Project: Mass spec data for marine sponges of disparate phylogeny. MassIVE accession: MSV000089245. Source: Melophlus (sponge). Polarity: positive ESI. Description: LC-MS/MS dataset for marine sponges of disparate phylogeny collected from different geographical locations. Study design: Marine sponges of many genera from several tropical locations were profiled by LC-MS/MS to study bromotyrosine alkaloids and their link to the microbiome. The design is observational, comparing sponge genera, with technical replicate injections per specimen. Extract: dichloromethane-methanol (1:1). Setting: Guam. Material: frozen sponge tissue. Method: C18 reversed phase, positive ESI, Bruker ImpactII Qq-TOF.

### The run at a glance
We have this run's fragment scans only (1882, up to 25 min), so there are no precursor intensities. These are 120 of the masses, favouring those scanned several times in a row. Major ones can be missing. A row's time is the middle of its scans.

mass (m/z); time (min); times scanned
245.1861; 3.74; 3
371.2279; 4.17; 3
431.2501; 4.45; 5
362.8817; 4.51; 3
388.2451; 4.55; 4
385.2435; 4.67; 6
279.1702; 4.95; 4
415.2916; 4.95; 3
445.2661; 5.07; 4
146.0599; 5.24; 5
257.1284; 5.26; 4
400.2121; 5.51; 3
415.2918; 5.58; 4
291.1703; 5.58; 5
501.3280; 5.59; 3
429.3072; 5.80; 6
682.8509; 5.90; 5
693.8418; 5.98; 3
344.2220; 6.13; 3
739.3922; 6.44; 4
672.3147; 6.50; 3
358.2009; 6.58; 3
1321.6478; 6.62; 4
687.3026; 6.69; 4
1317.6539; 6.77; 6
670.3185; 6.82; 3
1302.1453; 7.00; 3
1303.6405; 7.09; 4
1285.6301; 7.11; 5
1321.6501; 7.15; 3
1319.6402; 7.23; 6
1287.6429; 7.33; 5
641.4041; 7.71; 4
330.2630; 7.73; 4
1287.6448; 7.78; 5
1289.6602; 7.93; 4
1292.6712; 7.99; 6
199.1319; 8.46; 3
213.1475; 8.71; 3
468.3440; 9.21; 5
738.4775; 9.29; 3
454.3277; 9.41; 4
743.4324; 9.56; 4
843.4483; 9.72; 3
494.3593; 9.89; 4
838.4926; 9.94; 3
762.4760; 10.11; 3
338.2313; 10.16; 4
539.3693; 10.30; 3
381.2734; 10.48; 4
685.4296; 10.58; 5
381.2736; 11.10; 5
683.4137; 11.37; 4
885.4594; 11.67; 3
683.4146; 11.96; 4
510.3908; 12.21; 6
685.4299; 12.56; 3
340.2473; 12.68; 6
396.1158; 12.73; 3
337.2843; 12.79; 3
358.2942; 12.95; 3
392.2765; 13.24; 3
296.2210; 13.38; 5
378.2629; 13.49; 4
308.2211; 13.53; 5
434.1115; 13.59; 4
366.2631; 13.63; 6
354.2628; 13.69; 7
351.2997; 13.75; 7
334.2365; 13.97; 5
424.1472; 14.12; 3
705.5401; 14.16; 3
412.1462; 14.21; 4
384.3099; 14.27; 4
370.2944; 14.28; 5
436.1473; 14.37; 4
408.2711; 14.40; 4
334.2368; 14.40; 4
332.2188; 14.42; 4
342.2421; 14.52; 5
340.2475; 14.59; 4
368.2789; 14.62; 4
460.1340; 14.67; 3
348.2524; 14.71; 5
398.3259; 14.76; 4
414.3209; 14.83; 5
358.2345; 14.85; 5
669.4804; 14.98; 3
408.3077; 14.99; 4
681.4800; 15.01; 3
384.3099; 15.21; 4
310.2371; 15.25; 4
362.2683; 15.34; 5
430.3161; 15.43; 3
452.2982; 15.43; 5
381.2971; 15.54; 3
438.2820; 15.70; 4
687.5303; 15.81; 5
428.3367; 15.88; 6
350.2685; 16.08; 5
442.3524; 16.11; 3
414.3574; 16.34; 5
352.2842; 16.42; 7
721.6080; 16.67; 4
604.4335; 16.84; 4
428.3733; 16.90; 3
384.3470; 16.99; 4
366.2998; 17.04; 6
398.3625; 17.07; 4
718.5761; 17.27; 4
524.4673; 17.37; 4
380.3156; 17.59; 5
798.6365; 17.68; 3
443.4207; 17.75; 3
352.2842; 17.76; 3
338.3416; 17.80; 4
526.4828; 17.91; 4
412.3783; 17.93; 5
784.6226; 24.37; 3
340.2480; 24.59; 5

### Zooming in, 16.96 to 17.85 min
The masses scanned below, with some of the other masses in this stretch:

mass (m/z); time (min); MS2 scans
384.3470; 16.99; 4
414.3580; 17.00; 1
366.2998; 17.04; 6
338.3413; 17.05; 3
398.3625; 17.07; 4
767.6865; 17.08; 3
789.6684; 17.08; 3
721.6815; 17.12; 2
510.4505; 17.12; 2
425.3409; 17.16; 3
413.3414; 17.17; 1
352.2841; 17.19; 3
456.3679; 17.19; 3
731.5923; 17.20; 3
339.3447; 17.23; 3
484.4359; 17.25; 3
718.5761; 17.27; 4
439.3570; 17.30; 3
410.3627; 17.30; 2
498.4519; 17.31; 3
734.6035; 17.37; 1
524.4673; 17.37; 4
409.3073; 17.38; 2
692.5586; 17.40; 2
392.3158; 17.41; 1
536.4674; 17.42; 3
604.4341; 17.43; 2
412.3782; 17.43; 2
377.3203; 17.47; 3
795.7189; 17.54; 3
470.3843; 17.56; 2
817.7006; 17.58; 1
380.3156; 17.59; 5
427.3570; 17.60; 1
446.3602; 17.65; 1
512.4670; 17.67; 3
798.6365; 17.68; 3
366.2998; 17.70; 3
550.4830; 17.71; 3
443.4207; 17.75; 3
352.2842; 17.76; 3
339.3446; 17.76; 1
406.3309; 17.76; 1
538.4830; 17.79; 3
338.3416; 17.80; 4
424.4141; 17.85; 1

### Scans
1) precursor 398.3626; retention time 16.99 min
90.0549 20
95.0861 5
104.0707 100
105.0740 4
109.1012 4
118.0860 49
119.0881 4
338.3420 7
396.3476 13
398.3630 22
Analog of FA 20:1 amide of valine; mass difference -12.0000, -C. (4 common, 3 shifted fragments) Formula C24H47NO3, [M+H]+. The formula is firmer than the structure.
Annotated peaks:
398.3630 precursor
118.0860 C5H12NO2+
109.1012 C8H13+
104.0707 C4H10NO2+
95.0861 C7H11+

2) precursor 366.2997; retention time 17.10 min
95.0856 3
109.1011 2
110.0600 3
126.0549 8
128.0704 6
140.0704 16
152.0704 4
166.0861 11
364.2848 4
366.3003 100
Level 2: C22H39NO3 | [M+H]+ | CCCCCCCCCCCCCCCC(=O)c1c(O)c(C)n(C)c1O Branching and double-bond position are not determined by this spectrum.
Annotated peaks:
366.3003 precursor
166.0861 C9H12NO2+
152.0704 C8H10NO2+
140.0704 C7H10NO2+
128.0704 C6H10NO2+
126.0549 C6H8NO2+
110.0600 C6H8NO+
109.1011 C8H13+
95.0856 C7H11+

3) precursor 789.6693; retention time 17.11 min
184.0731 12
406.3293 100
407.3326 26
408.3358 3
Ion formula probably C46H90N2NaO6+.

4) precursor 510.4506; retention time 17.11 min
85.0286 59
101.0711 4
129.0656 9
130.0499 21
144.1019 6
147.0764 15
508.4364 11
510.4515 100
Ion formula C31H60NO4+; adduct and structure open. Likely class: Fatty Acyls.
Annotated peaks:
510.4515 precursor
144.1019 C7H14NO2+
130.0499 C5H8NO3+
85.0286 C4H5O2+

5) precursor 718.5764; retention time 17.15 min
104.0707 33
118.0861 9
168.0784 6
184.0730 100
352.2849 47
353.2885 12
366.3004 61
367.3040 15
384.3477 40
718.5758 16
ether phosphatidylcholine; PC O-32:1; C40H80NO7P; [M+H]+.
Annotated peaks:
718.5758 precursor
384.3477 C23H46NO3+
366.3004 C22H40NO3+
352.2849 C21H38NO3+
184.0730 C5H15NO4P+
168.0784 C5H15NO3P+
118.0861 C5H12NO2+
104.0707 C4H10NO2+

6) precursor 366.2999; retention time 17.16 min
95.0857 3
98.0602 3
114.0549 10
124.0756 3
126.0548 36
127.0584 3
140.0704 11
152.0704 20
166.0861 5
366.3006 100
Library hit: CCCCCCCCCCCCCCCC(=O)c1c(O)c(C)n(C)c1O; C22H39NO3; [M+H]+. Chain isomers are possible.
Annotated peaks:
366.3006 precursor
166.0861 C9H12NO2+
152.0704 C8H10NO2+
140.0704 C7H10NO2+
126.0548 C6H8NO2+
124.0756 C7H10NO+
114.0549 C5H8NO2+
98.0602 C5H8NO+
95.0857 C7H11+

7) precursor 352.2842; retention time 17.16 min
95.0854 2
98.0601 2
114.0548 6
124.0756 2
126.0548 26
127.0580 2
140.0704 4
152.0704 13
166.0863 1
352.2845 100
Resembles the [M+H]+ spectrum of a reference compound (CCCCCCCCCCCCCC(=O)c1c(O)c(C)n(C)c1O, m/z 338.2690); the precursor differs by +CH2. 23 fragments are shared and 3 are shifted. Formula C21H37NO3, [M+H]+. Likely change: one more CH2 (methylated form or homolog).
Annotated peaks:
352.2845 precursor
166.0863 C9H12NO2+
152.0704 C8H10NO2+
140.0704 C7H10NO2+
126.0548 C6H8NO2+
124.0756 C7H10NO+
114.0548 C5H8NO2+
98.0601 C5H8NO+
95.0854 C7H11+

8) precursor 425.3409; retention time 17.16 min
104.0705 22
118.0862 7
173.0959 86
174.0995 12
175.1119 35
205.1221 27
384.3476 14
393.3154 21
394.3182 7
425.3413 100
Ion formula probably C29H45O2+.
Annotated peaks:
425.3413 precursor
393.3154 C28H41O+ (CH4O lost)
205.1221 C13H17O2+
175.1119 C12H15O+
173.0959 C12H13O+

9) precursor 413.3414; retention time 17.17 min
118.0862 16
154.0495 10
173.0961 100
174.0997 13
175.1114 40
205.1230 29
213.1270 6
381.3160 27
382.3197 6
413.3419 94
Precursor loses CH4O to 381.3160. By mass alone: 118.0862 C5H12NO2+.

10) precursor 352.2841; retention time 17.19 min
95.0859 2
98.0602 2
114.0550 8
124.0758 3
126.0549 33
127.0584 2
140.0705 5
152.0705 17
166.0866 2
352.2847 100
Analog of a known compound (CCCCCCCCCCCCCC(=O)c1c(O)c(C)n(C)c1O); mass difference +14.0157, +CH2. 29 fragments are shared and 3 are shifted. Formula C21H37NO3, [M+H]+. Reads as one more CH2 (methylated form or homolog).
Annotated peaks:
352.2847 precursor
166.0866 C9H12NO2+
152.0705 C8H10NO2+
140.0705 C7H10NO2+
126.0549 C6H8NO2+
124.0758 C7H10NO+
114.0550 C5H8NO2+
98.0602 C5H8NO+
95.0859 C7H11+

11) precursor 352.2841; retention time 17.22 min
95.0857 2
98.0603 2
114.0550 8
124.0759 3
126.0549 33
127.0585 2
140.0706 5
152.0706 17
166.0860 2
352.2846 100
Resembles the [M+H]+ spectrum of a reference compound (CCCCCCCCCCCCCC(=O)c1c(O)c(C)n(C)c1O, m/z 338.2690); the precursor differs by +CH2. (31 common, 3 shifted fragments) Formula C21H37NO3, [M+H]+. Likely change: one more CH2 (methylated form or homolog).
Annotated peaks:
352.2846 precursor
166.0860 C9H12NO2+
152.0706 C8H10NO2+
140.0706 C7H10NO2+
126.0549 C6H8NO2+
124.0759 C7H10NO+
114.0550 C5H8NO2+
98.0603 C5H8NO+
95.0857 C7H11+

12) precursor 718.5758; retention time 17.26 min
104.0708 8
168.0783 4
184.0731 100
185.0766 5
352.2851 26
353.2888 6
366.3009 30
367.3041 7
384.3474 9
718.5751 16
[M+H]+ of PC O-32:1, C40H80NO7P (rule-based lipid annotation).
Annotated peaks:
718.5751 precursor
384.3474 C23H46NO3+
366.3009 C22H40NO3+
352.2851 C21H38NO3+
184.0731 C5H15NO4P+
168.0783 C5H15NO3P+
104.0708 C4H10NO2+

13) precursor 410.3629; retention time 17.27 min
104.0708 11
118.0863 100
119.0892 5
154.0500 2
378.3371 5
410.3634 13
C25H48NO3+; most likely C25H47NO3 as [M+H]+. No structure assigned. Likely class: Carboxylic acids and derivatives.
Annotated peaks:
410.3634 precursor
378.3371 C24H44NO2+ (CH4O lost)
118.0863 C5H12NO2+
104.0708 C4H10NO2+

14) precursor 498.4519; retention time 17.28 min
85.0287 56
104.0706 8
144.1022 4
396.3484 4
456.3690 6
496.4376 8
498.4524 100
Ion formula C30H60NO4+; adduct and structure open.
Annotated peaks:
498.4524 precursor
396.3484 C24H46NO3+
144.1022 C7H14NO2+
104.0706 C4H10NO2+
85.0287 C4H5O2+

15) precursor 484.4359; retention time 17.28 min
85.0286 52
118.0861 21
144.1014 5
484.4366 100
Ion formula C29H58NO4+; adduct and structure open. Likely class: Fatty Acyls.
Annotated peaks:
484.4366 precursor
144.1014 C7H14NO2+
118.0861 C5H12NO2+
85.0286 C4H5O2+

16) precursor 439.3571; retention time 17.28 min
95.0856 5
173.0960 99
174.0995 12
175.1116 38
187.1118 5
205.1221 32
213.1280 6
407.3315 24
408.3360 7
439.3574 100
Ion formula C30H47O2+; adduct and structure open.
Annotated peaks:
439.3574 precursor
407.3315 C29H43O+ (CH4O lost)
213.1280 C15H17O+
205.1221 C13H17O2+
187.1118 C13H15O+
175.1116 C12H15O+
173.0960 C12H13O+
95.0856 C7H11+
Possible structures for C30H46O2 [M+H]+ (probability):
COC1CCC2(C)C(=CC(=O)C3=C2CCC2(C)C3CCC2C(C)CCC(C)C2CC2C)C1 (in silico) 0.08
CCC(C=CC(C)C1CCC2C3=C(CCC21C)C1(C)CCC(OC)CC1=CC3=O)C(C)C (in silico) 0.03
other 0.89

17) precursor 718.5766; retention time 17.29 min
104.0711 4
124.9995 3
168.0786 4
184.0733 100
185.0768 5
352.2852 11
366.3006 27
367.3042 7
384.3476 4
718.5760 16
Level 3: PC O-32:1 | C40H80NO7P | [M+H]+.
Annotated peaks:
718.5760 precursor
384.3476 C23H46NO3+
366.3006 C22H40NO3+
352.2852 C21H38NO3+
184.0733 C5H15NO4P+
104.0711 C4H10NO2+

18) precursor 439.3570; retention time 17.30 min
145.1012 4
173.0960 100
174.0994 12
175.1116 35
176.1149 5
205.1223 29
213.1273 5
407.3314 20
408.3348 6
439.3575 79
Ion formula C30H47O2+; adduct and structure open. Likely class: Steroids and steroid derivatives.
Annotated peaks:
439.3575 precursor
407.3314 C29H43O+ (CH4O lost)
213.1273 C15H17O+
205.1223 C13H17O2+
175.1116 C12H15O+
173.0960 C12H13O+
145.1012 C11H13+
Possible structures for C30H46O2 [M+H]+ (probability):
COC1CCC2(C)C(=CC(=O)C3=C2CCC2(C)C3CCC2C(C)CCC(C)C2CC2C)C1 (in silico) 0.08
CCC(C=CC(C)C1CCC2C3=C(CCC21C)C1(C)CCC(OC)CC1=CC3=O)C(C)C (in silico) 0.03
other 0.89

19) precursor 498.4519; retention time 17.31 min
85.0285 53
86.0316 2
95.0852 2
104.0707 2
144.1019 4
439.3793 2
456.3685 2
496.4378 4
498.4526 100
Lipid: CAR 23:0 (C30H59NO4, [M+H]+).
Annotated peaks:
498.4526 precursor
144.1019 C7H14NO2+
85.0285 C4H5O2+

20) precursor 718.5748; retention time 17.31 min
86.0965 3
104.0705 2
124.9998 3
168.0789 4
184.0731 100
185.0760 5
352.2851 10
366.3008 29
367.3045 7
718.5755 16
Level 3: PC O-32:1 | C40H80NO7P | [M+H]+.
Annotated peaks:
718.5755 precursor
366.3008 C22H40NO3+
352.2851 C21H38NO3+
184.0731 C5H15NO4P+

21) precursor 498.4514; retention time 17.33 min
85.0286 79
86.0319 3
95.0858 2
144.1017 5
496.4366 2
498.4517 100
Fragments are those of a acylcarnitine. Mass fits CAR 23:0, C30H59NO4, as [M+H]+. Branching and the place of the chain on the backbone are not determined.
Annotated peaks:
498.4517 precursor
144.1017 C7H14NO2+
85.0286 C4H5O2+

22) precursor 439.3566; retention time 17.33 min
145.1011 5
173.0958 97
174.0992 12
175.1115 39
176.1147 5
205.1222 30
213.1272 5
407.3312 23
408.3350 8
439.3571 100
Ion formula C30H47O2+; adduct and structure open. Likely class: Steroids and steroid derivatives.
Annotated peaks:
439.3571 precursor
407.3312 C29H43O+ (CH4O lost)
213.1272 C15H17O+
205.1222 C13H17O2+
175.1115 C12H15O+
173.0958 C12H13O+
145.1011 C11H13+
Possible structures for C30H46O2 [M+H]+ (probability):
COC1CCC2(C)C(=CC(=O)C3=C2CCC2(C)C3CCC2C(C)CCC(C)C2CC2C)C1 (in silico) 0.08
CCC(C=CC(C)C1CCC2C3=C(CCC21C)C1(C)CCC(OC)CC1=CC3=O)C(C)C (in silico) 0.03
other 0.89

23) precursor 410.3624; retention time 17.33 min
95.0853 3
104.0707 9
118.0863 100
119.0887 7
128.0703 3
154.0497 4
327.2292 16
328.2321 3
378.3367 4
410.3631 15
C25H48NO3+; most likely C25H47NO3 as [M+H]+. No structure assigned. Likely class: Carboxylic acids and derivatives.
Annotated peaks:
410.3631 precursor
378.3367 C24H44NO2+ (CH4O lost)
118.0863 C5H12NO2+
104.0707 C4H10NO2+

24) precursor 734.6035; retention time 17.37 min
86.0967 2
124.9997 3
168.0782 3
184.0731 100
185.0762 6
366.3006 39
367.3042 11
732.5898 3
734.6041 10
ether phosphatidylcholine; PC O-33:0; C41H84NO7P; [M+H]+. Sum composition; the individual chains are not resolved.
Annotated peaks:
734.6041 precursor
366.3006 C22H40NO3+
184.0731 C5H15NO4P+

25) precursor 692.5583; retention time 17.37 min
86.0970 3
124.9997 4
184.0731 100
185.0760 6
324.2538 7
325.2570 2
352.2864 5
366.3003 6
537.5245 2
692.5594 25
ether phosphatidylcholine; PC O-30:0; C38H78NO7P; [M+H]+.
Annotated peaks:
692.5594 precursor
366.3003 C22H40NO3+
324.2538 C19H34NO3+
184.0731 C5H15NO4P+
124.9997 C2H6O4P+

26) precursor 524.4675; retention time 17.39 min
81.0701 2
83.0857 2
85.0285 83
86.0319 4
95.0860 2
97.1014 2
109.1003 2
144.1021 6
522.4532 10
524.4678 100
Ion formula C32H62NO4+; adduct and structure open. Likely class: Fatty Acyls.
Annotated peaks:
524.4678 precursor
144.1021 C7H14NO2+
85.0285 C4H5O2+

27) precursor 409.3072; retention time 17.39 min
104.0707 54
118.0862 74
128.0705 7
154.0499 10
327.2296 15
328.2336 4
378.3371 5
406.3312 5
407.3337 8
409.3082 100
Formula candidates: C23H41N2O4+, score 0.17. By mass alone: 154.0499 C7H8NO3+, 118.0862 C5H12NO2+, 104.0707 C4H10NO2+.

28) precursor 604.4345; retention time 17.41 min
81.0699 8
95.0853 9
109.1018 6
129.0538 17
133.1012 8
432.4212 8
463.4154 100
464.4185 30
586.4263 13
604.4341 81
Ion formula C32H63NO7P+; adduct and structure open. Likely class: Glycerophospholipids.
Annotated peaks:
604.4341 precursor
463.4154 C30H55O3+
432.4212 C29H54NO+
133.1012 C10H13+
129.0538 C6H9O3+
109.1018 C8H13+
95.0853 C7H11+
81.0699 C6H9+

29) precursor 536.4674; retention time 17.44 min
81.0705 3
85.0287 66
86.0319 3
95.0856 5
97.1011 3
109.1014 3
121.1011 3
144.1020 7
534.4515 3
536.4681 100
A weak lead: CAR 26:2, C33H61NO4, [M+H]+.
Annotated peaks:
536.4681 precursor
144.1020 C7H14NO2+
109.1014 C8H13+
95.0856 C7H11+
85.0287 C4H5O2+
81.0705 C6H9+

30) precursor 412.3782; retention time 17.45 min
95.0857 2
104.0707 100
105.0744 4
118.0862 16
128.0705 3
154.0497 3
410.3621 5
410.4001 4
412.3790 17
C25H50NO3+; most likely C25H49NO3 as [M+H]+. No structure assigned. Likely class: Carboxylic acids and derivatives.
Annotated peaks:
412.3790 precursor
118.0862 C5H12NO2+
104.0707 C4H10NO2+

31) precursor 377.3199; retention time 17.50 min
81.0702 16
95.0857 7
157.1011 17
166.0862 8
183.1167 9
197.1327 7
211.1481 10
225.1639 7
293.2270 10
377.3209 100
Ion formula C28H41+; adduct and structure open.
Annotated peaks:
377.3209 precursor
293.2270 C22H29+ (C6H12 lost)
225.1639 C17H21+
211.1481 C16H19+
197.1327 C15H17+
183.1167 C14H15+
157.1011 C12H13+
95.0857 C7H11+
81.0702 C6H9+

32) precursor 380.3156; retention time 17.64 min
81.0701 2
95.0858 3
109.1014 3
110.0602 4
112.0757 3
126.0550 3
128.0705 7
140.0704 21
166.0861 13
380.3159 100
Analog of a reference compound (CCCCCCCCCCCCCCCC(=O)c1c(O)c(C)n(C)c1O); mass difference +14.0157, +CH2. 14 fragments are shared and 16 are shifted. Likely C23H41NO3, observed as [M+H]+. Most simply one more CH2 (methylated form or homolog), position undetermined. Treat the relationship as a lead only.
Annotated peaks:
380.3159 precursor
166.0861 C9H12NO2+
140.0704 C7H10NO2+
128.0705 C6H10NO2+
126.0550 C6H8NO2+
112.0757 C6H10NO+
110.0602 C6H8NO+
109.1014 C8H13+
95.0858 C7H11+
81.0701 C6H9+

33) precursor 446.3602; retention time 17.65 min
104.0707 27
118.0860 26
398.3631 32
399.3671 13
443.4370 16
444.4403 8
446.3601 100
C26H49NNaO3+; most likely C26H49NO3 as [M+Na]+. No structure assigned. Another ion of the same compound would help confirm this.
Annotated peaks:
446.3601 precursor
398.3631 C24H48NO3+ (C2HNa lost)
118.0860 C5H12NO2+
104.0707 C4H10NO2+

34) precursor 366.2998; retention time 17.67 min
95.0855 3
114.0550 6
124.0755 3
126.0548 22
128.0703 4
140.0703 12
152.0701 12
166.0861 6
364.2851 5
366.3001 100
C22H39NO3, [M+H]+, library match (level 2). SMILES CCCCCCCCCCCCCCCC(=O)c1c(O)c(C)n(C)c1O The spectrum does not place double bonds or branches.
Annotated peaks:
366.3001 precursor
166.0861 C9H12NO2+
152.0701 C8H10NO2+
140.0703 C7H10NO2+
128.0703 C6H10NO2+
126.0548 C6H8NO2+
124.0755 C7H10NO+
114.0550 C5H8NO2+
95.0855 C7H11+

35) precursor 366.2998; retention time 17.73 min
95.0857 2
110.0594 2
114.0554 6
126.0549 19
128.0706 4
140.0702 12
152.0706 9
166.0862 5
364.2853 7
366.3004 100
C22H39NO3, [M+H]+, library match (level 2). SMILES CCCCCCCCCCCCCCCC(=O)c1c(O)c(C)n(C)c1O Branching and double-bond position are not determined by this spectrum.
Annotated peaks:
366.3004 precursor
166.0862 C9H12NO2+
152.0706 C8H10NO2+
140.0702 C7H10NO2+
128.0706 C6H10NO2+
126.0549 C6H8NO2+
114.0554 C5H8NO2+
110.0594 C6H8NO+
95.0857 C7H11+

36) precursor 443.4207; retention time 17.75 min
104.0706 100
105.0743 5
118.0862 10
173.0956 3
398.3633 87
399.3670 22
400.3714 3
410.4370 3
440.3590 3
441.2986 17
Ion formula probably C26H55N2O3+.
Annotated peaks:
398.3633 C24H48NO3+ (C2H7N lost)
118.0862 C5H12NO2+
104.0706 C4H10NO2+

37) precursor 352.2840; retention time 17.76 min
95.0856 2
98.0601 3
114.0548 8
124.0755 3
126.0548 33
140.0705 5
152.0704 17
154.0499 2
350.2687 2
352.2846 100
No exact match. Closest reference: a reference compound, CCCCCCCCCCCCCC(=O)c1c(O)c(C)n(C)c1O ([M+H]+ 338.2690), shifted by +14.0157 (+CH2). (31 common, 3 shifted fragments) Ion C21H38NO3+, neutral C21H37NO3. Probably one more CH2 (methylated form or homolog); the site is not known.
Annotated peaks:
352.2846 precursor
154.0499 C7H8NO3+
152.0704 C8H10NO2+
140.0705 C7H10NO2+
126.0548 C6H8NO2+
124.0755 C7H10NO+
114.0548 C5H8NO2+
98.0601 C5H8NO+
95.0856 C7H11+

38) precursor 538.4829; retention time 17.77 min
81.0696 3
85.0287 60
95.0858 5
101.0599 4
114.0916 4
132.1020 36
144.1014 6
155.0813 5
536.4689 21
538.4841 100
Ion formula C33H64NO4+; adduct and structure open.
Annotated peaks:
538.4841 precursor
144.1014 C7H14NO2+
132.1020 C6H14NO2+
114.0916 C6H12NO+
101.0599 C5H9O2+
95.0858 C7H11+
85.0287 C4H5O2+
81.0696 C6H9+

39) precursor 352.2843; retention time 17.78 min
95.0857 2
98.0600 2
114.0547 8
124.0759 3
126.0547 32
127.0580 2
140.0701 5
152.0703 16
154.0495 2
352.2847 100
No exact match. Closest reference: a known compound, CCCCCCCCCCCCCC(=O)c1c(O)c(C)n(C)c1O ([M+H]+ 338.2690), shifted by +14.0157 (+CH2). 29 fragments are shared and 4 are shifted. Ion C21H38NO3+, neutral C21H37NO3. Most simply one more CH2 (methylated form or homolog), position undetermined.
Annotated peaks:
352.2847 precursor
154.0495 C7H8NO3+
152.0703 C8H10NO2+
140.0701 C7H10NO2+
126.0547 C6H8NO2+
124.0759 C7H10NO+
114.0547 C5H8NO2+
98.0600 C5H8NO+
95.0857 C7H11+

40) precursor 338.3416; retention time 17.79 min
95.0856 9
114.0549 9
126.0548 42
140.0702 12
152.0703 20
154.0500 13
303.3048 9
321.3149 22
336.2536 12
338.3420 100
Ion formula C22H44NO+; adduct and structure open.

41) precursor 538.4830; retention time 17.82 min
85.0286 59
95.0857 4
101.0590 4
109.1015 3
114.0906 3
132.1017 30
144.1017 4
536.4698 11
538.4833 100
Ion formula C33H64NO4+; adduct and structure open. Likely class: Fatty Acyls.
Annotated peaks:
538.4833 precursor
144.1017 C7H14NO2+
132.1017 C6H14NO2+
114.0906 C6H12NO+
109.1015 C8H13+
101.0590 C5H9O2+
95.0857 C7H11+
85.0286 C4H5O2+

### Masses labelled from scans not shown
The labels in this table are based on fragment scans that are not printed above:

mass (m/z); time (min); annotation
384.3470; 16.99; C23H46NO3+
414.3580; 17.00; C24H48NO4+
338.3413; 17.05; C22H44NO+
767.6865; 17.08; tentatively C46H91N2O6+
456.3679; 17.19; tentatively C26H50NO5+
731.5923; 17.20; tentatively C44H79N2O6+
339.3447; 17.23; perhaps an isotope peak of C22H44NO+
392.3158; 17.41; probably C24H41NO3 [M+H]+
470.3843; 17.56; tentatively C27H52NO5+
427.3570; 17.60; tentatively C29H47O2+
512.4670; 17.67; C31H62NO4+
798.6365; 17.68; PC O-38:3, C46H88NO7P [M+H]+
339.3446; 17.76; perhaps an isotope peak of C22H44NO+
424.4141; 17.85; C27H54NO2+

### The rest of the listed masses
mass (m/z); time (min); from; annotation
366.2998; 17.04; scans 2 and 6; putatively CCCCCCCCCCCCCCCC(=O)c1c(O)c(C)n(C)c1O or an isomer, C22H39NO3 [M+H]+
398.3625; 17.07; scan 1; probably C24H47NO3 [M+H]+
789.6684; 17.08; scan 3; tentatively C46H90N2NaO6+
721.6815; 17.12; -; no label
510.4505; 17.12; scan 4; C31H60NO4+
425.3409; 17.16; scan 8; tentatively C29H45O2+
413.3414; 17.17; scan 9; no label
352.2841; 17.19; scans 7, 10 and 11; probably C21H37NO3 [M+H]+
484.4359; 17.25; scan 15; C29H58NO4+
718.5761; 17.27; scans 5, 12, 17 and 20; PC O-32:1, C40H80NO7P [M+H]+
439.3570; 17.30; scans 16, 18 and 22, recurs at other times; C30H47O2+ (perhaps background, or a peak's tail)
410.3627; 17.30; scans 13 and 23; probably C25H47NO3 [M+H]+
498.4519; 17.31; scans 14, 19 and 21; CAR 23:0, C30H59NO4 [M+H]+
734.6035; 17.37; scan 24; PC O-33:0, C41H84NO7P [M+H]+
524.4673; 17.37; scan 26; C32H62NO4+
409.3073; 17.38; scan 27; no label
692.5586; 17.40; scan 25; PC O-30:0, C38H78NO7P [M+H]+
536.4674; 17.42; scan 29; tentatively CAR 26:2, C33H61NO4 [M+H]+
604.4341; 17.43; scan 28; C32H63NO7P+
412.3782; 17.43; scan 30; probably C25H49NO3 [M+H]+
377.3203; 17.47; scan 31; C28H41+
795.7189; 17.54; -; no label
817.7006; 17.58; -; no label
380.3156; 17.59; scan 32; probably C23H41NO3 [M+H]+
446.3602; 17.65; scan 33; probably C26H49NO3 [M+Na]+
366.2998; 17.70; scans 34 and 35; putatively CCCCCCCCCCCCCCCC(=O)c1c(O)c(C)n(C)c1O or an isomer, C22H39NO3 [M+H]+
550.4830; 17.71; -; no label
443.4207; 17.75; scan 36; tentatively C26H55N2O3+
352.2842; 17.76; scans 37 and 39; probably C21H37NO3 [M+H]+
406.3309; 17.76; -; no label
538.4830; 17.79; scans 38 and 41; C33H64NO4+
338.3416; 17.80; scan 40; probably C22H44NO+